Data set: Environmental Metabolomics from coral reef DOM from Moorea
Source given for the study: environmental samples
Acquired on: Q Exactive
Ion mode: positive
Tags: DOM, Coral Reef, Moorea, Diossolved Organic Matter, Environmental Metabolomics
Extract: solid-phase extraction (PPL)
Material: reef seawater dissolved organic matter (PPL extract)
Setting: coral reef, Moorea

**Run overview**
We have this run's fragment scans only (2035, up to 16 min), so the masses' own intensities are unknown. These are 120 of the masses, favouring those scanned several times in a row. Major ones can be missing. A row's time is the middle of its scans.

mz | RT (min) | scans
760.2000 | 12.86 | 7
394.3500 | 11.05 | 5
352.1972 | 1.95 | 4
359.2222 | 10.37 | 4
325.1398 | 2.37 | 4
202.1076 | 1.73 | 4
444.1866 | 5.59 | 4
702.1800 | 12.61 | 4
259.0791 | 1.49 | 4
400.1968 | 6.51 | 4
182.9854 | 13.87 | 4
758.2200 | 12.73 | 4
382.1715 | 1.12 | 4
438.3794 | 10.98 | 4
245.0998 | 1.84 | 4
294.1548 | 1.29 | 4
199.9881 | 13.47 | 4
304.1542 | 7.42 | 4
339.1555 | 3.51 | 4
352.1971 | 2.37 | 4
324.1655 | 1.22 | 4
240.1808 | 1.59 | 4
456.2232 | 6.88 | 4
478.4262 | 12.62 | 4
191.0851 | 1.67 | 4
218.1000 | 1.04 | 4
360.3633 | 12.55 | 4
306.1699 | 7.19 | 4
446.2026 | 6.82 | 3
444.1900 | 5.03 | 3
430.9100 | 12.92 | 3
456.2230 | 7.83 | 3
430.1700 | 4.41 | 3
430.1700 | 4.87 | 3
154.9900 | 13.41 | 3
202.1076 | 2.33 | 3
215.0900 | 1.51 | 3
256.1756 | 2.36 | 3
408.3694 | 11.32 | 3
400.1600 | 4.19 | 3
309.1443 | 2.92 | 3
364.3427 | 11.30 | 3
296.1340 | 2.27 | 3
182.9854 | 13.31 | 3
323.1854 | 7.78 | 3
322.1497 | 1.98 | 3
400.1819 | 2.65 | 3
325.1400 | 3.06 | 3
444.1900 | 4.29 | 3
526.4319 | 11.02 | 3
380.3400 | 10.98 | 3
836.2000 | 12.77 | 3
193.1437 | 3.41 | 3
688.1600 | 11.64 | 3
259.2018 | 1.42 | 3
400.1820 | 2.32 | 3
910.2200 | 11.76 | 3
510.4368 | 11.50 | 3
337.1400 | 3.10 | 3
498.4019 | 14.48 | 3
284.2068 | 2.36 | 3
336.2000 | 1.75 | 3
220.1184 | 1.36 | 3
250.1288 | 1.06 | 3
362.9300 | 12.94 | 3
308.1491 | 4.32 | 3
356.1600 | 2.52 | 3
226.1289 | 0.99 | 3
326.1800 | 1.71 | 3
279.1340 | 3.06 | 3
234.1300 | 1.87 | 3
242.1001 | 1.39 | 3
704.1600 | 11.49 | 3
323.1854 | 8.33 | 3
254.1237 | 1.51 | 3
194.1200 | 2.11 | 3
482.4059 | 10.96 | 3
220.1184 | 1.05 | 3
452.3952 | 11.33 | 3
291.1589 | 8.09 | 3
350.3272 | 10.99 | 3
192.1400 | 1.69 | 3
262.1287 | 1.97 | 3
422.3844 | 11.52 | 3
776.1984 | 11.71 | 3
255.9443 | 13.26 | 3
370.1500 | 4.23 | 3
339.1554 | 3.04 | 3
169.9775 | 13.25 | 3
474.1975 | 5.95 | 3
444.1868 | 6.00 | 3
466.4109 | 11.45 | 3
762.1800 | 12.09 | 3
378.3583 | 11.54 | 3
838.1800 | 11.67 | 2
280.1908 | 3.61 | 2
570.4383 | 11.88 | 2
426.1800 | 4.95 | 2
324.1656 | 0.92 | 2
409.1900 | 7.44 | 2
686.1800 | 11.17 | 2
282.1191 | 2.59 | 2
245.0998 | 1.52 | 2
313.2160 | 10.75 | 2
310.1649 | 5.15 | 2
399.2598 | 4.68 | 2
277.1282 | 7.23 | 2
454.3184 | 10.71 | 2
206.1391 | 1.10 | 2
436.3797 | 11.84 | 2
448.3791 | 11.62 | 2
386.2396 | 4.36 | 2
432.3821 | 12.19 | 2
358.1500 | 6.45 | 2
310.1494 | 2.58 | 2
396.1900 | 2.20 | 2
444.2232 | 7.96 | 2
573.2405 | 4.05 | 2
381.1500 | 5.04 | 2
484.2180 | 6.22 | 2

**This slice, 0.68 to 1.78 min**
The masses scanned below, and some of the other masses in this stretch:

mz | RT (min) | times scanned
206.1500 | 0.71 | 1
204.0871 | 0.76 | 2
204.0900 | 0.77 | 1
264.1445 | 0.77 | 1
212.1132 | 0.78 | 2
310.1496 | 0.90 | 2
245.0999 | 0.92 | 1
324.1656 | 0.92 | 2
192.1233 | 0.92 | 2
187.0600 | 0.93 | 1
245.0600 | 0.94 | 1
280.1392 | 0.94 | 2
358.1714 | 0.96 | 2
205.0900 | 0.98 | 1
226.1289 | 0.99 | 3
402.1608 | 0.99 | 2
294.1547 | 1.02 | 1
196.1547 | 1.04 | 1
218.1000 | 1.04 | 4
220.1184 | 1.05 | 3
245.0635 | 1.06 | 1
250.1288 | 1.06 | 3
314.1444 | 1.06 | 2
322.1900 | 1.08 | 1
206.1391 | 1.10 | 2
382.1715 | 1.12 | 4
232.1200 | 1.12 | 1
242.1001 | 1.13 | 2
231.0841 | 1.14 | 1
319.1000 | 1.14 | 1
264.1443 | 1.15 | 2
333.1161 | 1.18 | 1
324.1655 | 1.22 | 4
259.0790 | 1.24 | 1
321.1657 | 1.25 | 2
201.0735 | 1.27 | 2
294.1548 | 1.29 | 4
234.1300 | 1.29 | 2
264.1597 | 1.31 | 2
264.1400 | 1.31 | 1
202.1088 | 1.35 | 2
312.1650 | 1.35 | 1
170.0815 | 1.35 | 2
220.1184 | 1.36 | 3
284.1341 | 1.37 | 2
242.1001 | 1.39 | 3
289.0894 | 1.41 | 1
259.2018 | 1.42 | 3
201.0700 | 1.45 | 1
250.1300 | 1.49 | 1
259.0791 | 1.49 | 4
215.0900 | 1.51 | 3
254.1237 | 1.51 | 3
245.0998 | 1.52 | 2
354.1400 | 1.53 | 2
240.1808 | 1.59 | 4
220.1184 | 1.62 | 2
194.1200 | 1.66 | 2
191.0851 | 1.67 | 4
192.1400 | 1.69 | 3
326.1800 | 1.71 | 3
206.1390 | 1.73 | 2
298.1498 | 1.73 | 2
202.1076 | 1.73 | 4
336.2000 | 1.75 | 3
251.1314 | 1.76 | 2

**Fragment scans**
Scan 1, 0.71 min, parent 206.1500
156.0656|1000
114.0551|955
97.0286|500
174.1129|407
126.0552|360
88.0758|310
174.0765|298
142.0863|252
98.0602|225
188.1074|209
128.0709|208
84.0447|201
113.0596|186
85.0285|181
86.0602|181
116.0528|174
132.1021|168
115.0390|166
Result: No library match. No formula scored well. Fragments with one fitting formula: 174.1129 C8H16NO3+, 132.1021 C6H14NO2+, 98.0602 C5H8NO+, 88.0758 C4H10NO+, 86.0602 C4H8NO+, 84.0447 C4H6NO+.

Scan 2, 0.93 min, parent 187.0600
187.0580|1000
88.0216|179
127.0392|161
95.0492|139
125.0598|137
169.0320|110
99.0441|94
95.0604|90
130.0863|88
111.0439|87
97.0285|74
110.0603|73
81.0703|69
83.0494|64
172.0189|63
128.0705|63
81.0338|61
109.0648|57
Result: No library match. No formula scored well. Mass differences fit C2H4O2 to 127.0392. Fragments with one fitting formula: 127.0392 C6H7O3+, 125.0598 C7H9O2+, 111.0439 C6H7O2+, 110.0603 C6H8NO+, 109.0648 C7H9O+, 99.0441 C5H7O2+, 97.0285 C5H5O2+, 95.0604 C5H7N2+, 95.0492 C6H7O+, 83.0494 C5H7O+, 81.0703 C6H9+, 81.0338 C5H5O+.

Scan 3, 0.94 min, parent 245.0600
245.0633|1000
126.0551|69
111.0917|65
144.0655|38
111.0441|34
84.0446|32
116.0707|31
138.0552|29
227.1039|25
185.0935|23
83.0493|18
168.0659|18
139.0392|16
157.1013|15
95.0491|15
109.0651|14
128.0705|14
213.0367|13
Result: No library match. Formula candidates: C9H13N2O4S+, score 0.59. The first would be C9H12N2O4S as [M+H]+. If C9H13N2O4S+: fragments: 168.0659 C8H10NO3+, 144.0655 C6H10NO3+, 139.0392 C7H7O3+, 138.0552 C7H8NO2+, 128.0705 C6H10NO2+, 126.0551 C6H8NO2+, 116.0707 C5H10NO2+, 111.0917 C6H11N2+, 111.0441 C6H7O2+, 109.0651 C7H9O+, 95.0491 C6H7O+, 84.0446 C4H6NO+, 83.0493 C5H7O+.

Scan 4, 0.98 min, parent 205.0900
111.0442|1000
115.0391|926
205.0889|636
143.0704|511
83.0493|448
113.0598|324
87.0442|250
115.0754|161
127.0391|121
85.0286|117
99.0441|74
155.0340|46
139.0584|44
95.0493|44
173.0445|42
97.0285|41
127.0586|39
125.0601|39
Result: Ion formula probably C9H17O3S+. Estimated probability 0.60.
Chance of each structure for C9H17O3S [M]+:
- 0.14 COC(=O)CCC(=O)CC[S+](C)C (in silico)
- 0.86 not listed
Assigned peaks:
- 83.0493: C5H7O+
- 85.0286: C4H5O2+
- 87.0442: C4H7O2+
- 95.0493: C6H7O+
- 97.0285: C5H5O2+
- 99.0441: C5H7O2+
- 111.0442: C6H7O2+
- 113.0598: C6H9O2+
- 115.0391: C5H7O3+
- 115.0754: C6H11O2+
- 127.0391: C6H7O3+
- 139.0584: C8H11S+
- 143.0704: C7H11O3+
- 205.0889: C9H17O3S+ precursor

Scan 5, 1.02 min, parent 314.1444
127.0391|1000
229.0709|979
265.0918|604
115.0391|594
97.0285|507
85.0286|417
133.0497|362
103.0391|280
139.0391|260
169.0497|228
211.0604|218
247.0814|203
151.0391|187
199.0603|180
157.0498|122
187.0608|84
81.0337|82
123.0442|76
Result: Tentatively COC(=O)C1(OC)CC(O)C(O)C(C(O)C(O)CO)O1 or a related isomer (C11H20O9, [M+NH4]+). Estimated probability 0.50.
Chance of each structure for C11H20O9 [M+NH4]+:
- 0.20 COC(=O)C1(OC)CC(O)C(O)C(C(O)C(O)CO)O1
- 0.80 not listed
Assigned peaks:
- 81.0337: C5H5O+
- 85.0286: C4H5O2+
- 97.0285: C5H5O2+
- 103.0391: C4H7O3+
- 115.0391: C5H7O3+
- 123.0442: C7H7O2+
- 127.0391: C6H7O3+
- 133.0497: C5H9O4+
- 139.0391: C7H7O3+
- 151.0391: C8H7O3+
- 157.0498: C7H9O4+
- 169.0497: C8H9O4+
- 187.0608: C8H11O5+
- 199.0603: C9H11O5+
- 211.0604: C10H11O5+
- 229.0709: C10H13O6+
- 247.0814: C10H15O7+
- 265.0918: C10H17O8+

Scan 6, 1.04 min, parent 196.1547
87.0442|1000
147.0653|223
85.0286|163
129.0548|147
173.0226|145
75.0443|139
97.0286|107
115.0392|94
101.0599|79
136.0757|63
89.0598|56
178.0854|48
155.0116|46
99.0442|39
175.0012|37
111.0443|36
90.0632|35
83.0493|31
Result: Ion C8H22NO4+, likely [M+NH4]+ of C8H18O4; structure open. Estimated probability 0.84.
Assigned peaks:
- 75.0443: C3H7O2+
- 85.0286: C4H5O2+
- 87.0442: C4H7O2+
- 89.0598: C4H9O2+
- 101.0599: C5H9O2+

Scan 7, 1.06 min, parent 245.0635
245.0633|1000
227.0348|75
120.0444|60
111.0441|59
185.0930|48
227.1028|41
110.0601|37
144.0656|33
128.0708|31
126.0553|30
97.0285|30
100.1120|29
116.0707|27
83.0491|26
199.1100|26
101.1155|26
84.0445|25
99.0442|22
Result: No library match. No formula scored well. Fragments with one fitting formula: 126.0553 C6H8NO2+, 110.0601 C6H8NO+, 99.0442 C5H7O2+, 84.0445 C4H6NO+, 83.0491 C5H7O+.

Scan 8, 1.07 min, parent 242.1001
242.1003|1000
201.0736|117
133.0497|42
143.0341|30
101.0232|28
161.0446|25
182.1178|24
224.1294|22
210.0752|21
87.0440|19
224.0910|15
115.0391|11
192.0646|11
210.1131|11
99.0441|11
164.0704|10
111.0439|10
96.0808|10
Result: Ion formula probably C9H17NNaO5+. Estimated probability 0.72.
Assigned peaks:
- 87.0440: C4H7O2+
- 96.0808: C6H10N+
- 99.0441: C5H7O2+
- 101.0232: C4H5O3+
- 111.0439: C6H7O2+
- 115.0391: C5H7O3+
- 133.0497: C5H9O4+
- 143.0341: C6H7O4+
- 161.0446: C6H9O5+
- 164.0704: C9H10NO2+
- 201.0736: C7H14NaO5+
- 242.1003: C9H17NNaO5+ precursor

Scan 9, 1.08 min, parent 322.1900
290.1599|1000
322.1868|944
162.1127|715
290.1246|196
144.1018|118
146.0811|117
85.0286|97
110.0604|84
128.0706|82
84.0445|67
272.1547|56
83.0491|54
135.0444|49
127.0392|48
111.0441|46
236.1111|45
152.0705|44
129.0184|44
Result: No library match. No formula scored well. Fragments with one fitting formula: 162.1127 C7H16NO3+, 146.0811 C6H12NO3+, 144.1018 C7H14NO2+, 128.0706 C6H10NO2+, 110.0604 C6H8NO+, 85.0286 C4H5O2+, 84.0445 C4H6NO+, 83.0491 C5H7O+.

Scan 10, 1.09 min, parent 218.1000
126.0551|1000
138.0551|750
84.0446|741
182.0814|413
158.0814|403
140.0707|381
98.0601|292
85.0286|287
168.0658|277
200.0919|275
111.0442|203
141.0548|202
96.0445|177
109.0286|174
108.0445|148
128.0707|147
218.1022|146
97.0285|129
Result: Ion C9H16NO5+, likely [M+H]+ of C9H15NO5; structure open. Estimated probability 0.77.
Assigned peaks:
- 84.0446: C4H6NO+
- 85.0286: C4H5O2+
- 96.0445: C5H6NO+
- 97.0285: C5H5O2+
- 98.0601: C5H8NO+
- 108.0445: C6H6NO+
- 109.0286: C6H5O2+
- 111.0442: C6H7O2+
- 126.0551: C6H8NO2+
- 128.0707: C6H10NO2+
- 138.0551: C7H8NO2+
- 140.0707: C7H10NO2+
- 141.0548: C7H9O3+
- 158.0814: C7H12NO3+
- 168.0658: C8H10NO3+
- 182.0814: C9H12NO3+
- 200.0919: C9H14NO4+
- 218.1022: C9H16NO5+ precursor

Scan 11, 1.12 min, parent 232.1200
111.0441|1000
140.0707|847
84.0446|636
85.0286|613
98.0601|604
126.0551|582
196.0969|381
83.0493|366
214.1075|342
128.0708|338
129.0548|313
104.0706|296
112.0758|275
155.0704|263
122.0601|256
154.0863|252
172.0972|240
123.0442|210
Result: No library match. No formula scored well. Fragments with one fitting formula: 172.0972 C8H14NO3+, 155.0704 C8H11O3+, 154.0863 C8H12NO2+, 140.0707 C7H10NO2+, 129.0548 C6H9O3+, 128.0708 C6H10NO2+, 126.0551 C6H8NO2+, 112.0758 C6H10NO+, 111.0441 C6H7O2+, 98.0601 C5H8NO+, 85.0286 C4H5O2+, 84.0446 C4H6NO+, 83.0493 C5H7O+.

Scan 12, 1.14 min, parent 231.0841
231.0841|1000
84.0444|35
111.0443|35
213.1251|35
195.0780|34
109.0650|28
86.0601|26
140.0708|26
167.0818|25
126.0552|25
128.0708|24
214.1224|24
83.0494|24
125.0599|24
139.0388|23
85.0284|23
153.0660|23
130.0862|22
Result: Ion formula probably C8H16NaO6+. A better scan would help confirm this.

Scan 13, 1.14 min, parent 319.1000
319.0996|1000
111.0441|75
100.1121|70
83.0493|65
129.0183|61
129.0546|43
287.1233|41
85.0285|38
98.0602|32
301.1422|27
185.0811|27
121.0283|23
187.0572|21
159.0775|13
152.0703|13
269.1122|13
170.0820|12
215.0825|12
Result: Appears at about the same time as scan 5, and together they fit one molecule, C11H20O9, as [M+NH4]+ there and [M+Na]+ here. So this ion is probably C11H20NaO9+.
Assigned peaks:
- 83.0493: C5H7O+
- 85.0285: C4H5O2+
- 111.0441: C6H7O2+
- 121.0283: C7H5O2+
- 129.0183: C5H5O4+
- 129.0546: C6H9O3+
- 185.0811: C9H13O4+
- 187.0572: C6H12NaO5+
- 319.0996: C11H20NaO9+ precursor

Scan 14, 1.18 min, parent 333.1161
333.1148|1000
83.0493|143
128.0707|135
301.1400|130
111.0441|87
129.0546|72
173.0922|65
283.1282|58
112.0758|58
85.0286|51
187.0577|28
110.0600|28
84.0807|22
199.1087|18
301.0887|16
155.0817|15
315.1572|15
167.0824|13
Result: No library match. No formula scored well. Mass differences fit CH4O to 301.0887, C6H10O4 to 187.0577. Fragments with one fitting formula: 173.0922 C7H13N2O3+, 155.0817 C7H11N2O2+, 129.0546 C6H9O3+, 128.0707 C6H10NO2+, 112.0758 C6H10NO+, 111.0441 C6H7O2+, 110.0600 C6H8NO+, 85.0286 C4H5O2+, 84.0807 C5H10N+, 83.0493 C5H7O+.

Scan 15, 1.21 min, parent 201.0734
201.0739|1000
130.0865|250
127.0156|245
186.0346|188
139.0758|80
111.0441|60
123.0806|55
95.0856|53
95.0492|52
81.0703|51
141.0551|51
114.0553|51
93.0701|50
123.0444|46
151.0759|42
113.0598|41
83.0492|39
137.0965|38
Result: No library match. No formula scored well.

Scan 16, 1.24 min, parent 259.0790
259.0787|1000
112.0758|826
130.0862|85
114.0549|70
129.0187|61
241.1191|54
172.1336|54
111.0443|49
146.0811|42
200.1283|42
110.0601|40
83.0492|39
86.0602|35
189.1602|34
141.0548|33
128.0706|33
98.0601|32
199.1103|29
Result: Ion formula probably C9H16NaO7+. This ion alone may not settle the call.

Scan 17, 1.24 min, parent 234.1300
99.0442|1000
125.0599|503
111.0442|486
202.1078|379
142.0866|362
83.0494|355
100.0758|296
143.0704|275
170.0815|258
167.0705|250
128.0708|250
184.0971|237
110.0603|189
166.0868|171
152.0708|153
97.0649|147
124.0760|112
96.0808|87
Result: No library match. No formula scored well. Fragments with one fitting formula: 96.0808 C6H10N+.

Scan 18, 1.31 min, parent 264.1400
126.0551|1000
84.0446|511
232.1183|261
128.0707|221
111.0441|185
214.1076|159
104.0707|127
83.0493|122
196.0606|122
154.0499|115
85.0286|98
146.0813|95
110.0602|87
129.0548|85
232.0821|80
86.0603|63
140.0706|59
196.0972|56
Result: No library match. No formula scored well. Fragments with one fitting formula: 110.0602 C6H8NO+, 86.0603 C4H8NO+, 84.0446 C4H6NO+, 83.0493 C5H7O+.

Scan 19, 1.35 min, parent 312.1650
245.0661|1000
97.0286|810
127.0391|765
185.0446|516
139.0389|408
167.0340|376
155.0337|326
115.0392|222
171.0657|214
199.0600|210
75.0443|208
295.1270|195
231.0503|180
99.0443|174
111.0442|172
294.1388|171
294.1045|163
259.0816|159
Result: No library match. No formula scored well. Fragments with one fitting formula: 115.0392 C5H7O3+, 111.0442 C6H7O2+, 99.0443 C5H7O2+, 97.0286 C5H5O2+, 75.0443 C3H7O2+.

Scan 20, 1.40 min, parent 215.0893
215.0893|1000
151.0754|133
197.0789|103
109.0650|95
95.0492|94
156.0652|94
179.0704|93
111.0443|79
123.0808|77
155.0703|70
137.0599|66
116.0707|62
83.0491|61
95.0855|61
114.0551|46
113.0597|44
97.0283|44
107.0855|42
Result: Ion C8H16NaO5+, likely [M+Na]+ of C8H16O5; structure open. A better scan would help confirm this. Estimated probability 0.81.
Assigned peaks:
- 83.0491: C5H7O+
- 95.0492: C6H7O+
- 95.0855: C7H11+
- 97.0283: C5H5O2+
- 107.0855: C8H11+
- 109.0650: C7H9O+
- 111.0443: C6H7O2+
- 113.0597: C6H9O2+
- 123.0808: C8H11O+
- 137.0599: C8H9O2+
- 155.0703: C8H11O3+
- 197.0789: C8H14NaO4+
- 215.0893: C8H16NaO5+ precursor

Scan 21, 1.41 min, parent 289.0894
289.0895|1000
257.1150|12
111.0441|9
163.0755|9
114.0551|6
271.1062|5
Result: Composition C10H18NaO8+; not identified further. This ion alone may not settle the call.

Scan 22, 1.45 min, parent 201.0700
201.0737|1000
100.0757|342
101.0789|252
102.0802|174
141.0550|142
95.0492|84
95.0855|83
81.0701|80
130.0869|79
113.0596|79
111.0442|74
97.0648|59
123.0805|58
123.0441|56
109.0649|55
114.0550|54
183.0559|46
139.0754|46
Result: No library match. No formula scored well. Fragments with one fitting formula: 123.0805 C8H11O+, 123.0441 C7H7O2+, 114.0550 C5H8NO2+, 113.0596 C6H9O2+, 111.0442 C6H7O2+, 109.0649 C7H9O+, 100.0757 C5H10NO+, 97.0648 C6H9O+, 95.0855 C7H11+, 95.0492 C6H7O+, 81.0701 C6H9+.

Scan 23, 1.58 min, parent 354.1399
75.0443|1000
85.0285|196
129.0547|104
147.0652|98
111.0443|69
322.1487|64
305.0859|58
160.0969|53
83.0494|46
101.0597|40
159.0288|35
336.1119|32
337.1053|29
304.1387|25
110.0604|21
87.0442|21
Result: Tentatively COC1OC(C)C(O)C(O)C1OC1OC(C(=O)O)=CC(O)C1O or a related isomer (C13H20O10, [M+NH4]+). Estimated probability 0.50.
Assigned peaks:
- 75.0443: C3H7O2+
- 83.0494: C5H7O+
- 85.0285: C4H5O2+
- 101.0597: C5H9O2+
- 111.0443: C6H7O2+
- 129.0547: C6H9O3+
- 147.0652: C6H11O4+
- 160.0969: C7H14NO3+
- 305.0859: C12H17O9+

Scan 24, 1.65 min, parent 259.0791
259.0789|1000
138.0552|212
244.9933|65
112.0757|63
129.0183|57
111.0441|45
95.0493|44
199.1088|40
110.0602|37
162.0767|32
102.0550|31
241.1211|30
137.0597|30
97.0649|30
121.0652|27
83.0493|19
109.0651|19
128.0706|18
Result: Composition C9H16NaO7+; not identified further. This ion alone may not settle the call.

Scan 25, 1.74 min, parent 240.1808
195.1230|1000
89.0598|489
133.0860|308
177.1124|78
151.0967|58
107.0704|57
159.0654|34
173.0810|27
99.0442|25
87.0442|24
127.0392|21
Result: Likely 3,6,9,12-Tetraoxatetradecan-1-ol, CCOCCOCCOCCOCCO (C10H22O5, [M+NH4]+). Estimated probability 0.72.
Chance of each structure for C10H22O5 [M+NH4]+:
- 0.72 3,6,9,12-Tetraoxatetradecan-1-ol, CCOCCOCCOCCOCCO
- 0.28 not listed
Assigned peaks:
- 89.0598: C4H9O2+
- 107.0704: C4H11O3+
- 151.0967: C6H15O4+
- 177.1124: C8H17O4+
- 195.1230: C8H19O5+

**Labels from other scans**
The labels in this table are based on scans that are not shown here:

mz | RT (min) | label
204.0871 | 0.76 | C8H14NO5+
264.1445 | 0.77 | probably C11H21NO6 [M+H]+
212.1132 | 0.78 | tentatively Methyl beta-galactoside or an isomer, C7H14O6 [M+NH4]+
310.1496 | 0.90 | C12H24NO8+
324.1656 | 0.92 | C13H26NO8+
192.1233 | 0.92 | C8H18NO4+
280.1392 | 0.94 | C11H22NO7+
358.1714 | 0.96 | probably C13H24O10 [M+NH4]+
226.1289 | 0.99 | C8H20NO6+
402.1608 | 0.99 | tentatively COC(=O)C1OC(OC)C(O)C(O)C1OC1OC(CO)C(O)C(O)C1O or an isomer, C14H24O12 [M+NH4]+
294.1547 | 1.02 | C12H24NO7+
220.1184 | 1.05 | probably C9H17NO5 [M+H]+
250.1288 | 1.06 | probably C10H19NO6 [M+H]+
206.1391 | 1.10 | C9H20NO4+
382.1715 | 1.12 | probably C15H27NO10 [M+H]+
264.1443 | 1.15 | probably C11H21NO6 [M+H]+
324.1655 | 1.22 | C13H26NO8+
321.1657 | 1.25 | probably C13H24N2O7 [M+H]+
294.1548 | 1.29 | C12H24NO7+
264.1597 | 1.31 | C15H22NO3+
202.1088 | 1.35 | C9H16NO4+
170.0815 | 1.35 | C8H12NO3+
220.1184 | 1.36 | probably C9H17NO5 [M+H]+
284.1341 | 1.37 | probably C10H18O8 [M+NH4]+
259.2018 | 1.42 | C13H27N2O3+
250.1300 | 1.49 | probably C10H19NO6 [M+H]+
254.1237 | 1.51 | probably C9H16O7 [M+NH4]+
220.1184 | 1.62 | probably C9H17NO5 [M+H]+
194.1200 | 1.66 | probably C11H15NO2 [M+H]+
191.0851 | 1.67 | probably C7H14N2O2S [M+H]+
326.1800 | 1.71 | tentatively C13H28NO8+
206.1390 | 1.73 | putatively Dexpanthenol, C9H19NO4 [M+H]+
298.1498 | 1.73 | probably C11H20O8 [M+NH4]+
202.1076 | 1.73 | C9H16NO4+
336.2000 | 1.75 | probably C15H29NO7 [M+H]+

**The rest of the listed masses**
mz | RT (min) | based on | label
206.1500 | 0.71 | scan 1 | unknown
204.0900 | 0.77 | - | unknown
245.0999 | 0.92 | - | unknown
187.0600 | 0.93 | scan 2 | unknown
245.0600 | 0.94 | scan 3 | unknown
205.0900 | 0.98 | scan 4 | tentatively C9H17O3S+
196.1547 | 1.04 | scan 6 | probably C8H18O4 [M+NH4]+
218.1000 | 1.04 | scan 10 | probably C9H15NO5 [M+H]+
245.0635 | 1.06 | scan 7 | unknown
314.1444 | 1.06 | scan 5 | tentatively COC(=O)C1(OC)CC(O)C(O)C(C(O)C(O)CO)O1 or an isomer, C11H20O9 [M+NH4]+
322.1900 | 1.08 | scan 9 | unknown
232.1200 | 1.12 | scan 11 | unknown
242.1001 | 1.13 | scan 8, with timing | probably [M+Na]+ of the molecule that gives 220.1184 (C9H17NO5)
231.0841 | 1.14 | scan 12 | tentatively C8H16NaO6+
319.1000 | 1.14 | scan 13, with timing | probably [M+Na]+ of the molecule that gives 314.1444 (tentatively COC(=O)C1(OC)CC(O)C(O)C(C(O)C(O)CO)O1 or an isomer)
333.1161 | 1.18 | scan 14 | unknown
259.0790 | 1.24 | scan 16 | tentatively C9H16NaO7+
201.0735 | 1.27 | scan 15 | unknown
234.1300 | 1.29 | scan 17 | unknown
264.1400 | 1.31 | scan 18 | unknown
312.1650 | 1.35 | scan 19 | unknown
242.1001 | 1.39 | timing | probably [M+Na]+ of the molecule that gives 220.1184 (C9H17NO5)
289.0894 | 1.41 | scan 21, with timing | probably [M+Na]+ of the molecule that gives 284.1341 (C10H18O8)
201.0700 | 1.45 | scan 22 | unknown
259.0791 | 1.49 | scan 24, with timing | probably [M+Na]+ of the molecule that gives 254.1237 (C9H16O7)
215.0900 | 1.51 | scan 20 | probably C8H16O5 [M+Na]+
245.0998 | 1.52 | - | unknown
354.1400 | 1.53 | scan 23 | tentatively COC1OC(C)C(O)C(O)C1OC1OC(C(=O)O)=CC(O)C1O or an isomer, C13H20O10 [M+NH4]+
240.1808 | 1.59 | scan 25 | likely 3,6,9,12-Tetraoxatetradecan-1-ol, C10H22O5 [M+NH4]+, usually a lab contaminant
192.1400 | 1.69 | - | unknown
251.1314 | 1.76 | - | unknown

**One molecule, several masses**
- At 1.05 min, 2 masses probably come from one molecule, C9H17NO5: 220.1184 [M+H]+ and 242.1001 [M+Na]+.
- At 1.06 min, 2 masses probably come from one molecule, tentatively COC(=O)C1(OC)CC(O)C(O)C(C(O)C(O)CO)O1 or an isomer (C11H20O9): 314.1444 [M+NH4]+ and 319.1000 [M+Na]+.
- At 1.36 min, 2 masses probably come from one molecule, C9H17NO5: 220.1184 [M+H]+ and 242.1001 [M+Na]+.
- At 1.37 min, 2 masses probably come from one molecule, C10H18O8: 284.1341 [M+NH4]+ and 289.0894 [M+Na]+.
- At 1.51 min, 2 masses probably come from one molecule, C9H16O7: 254.1237 [M+NH4]+ and 259.0791 [M+Na]+.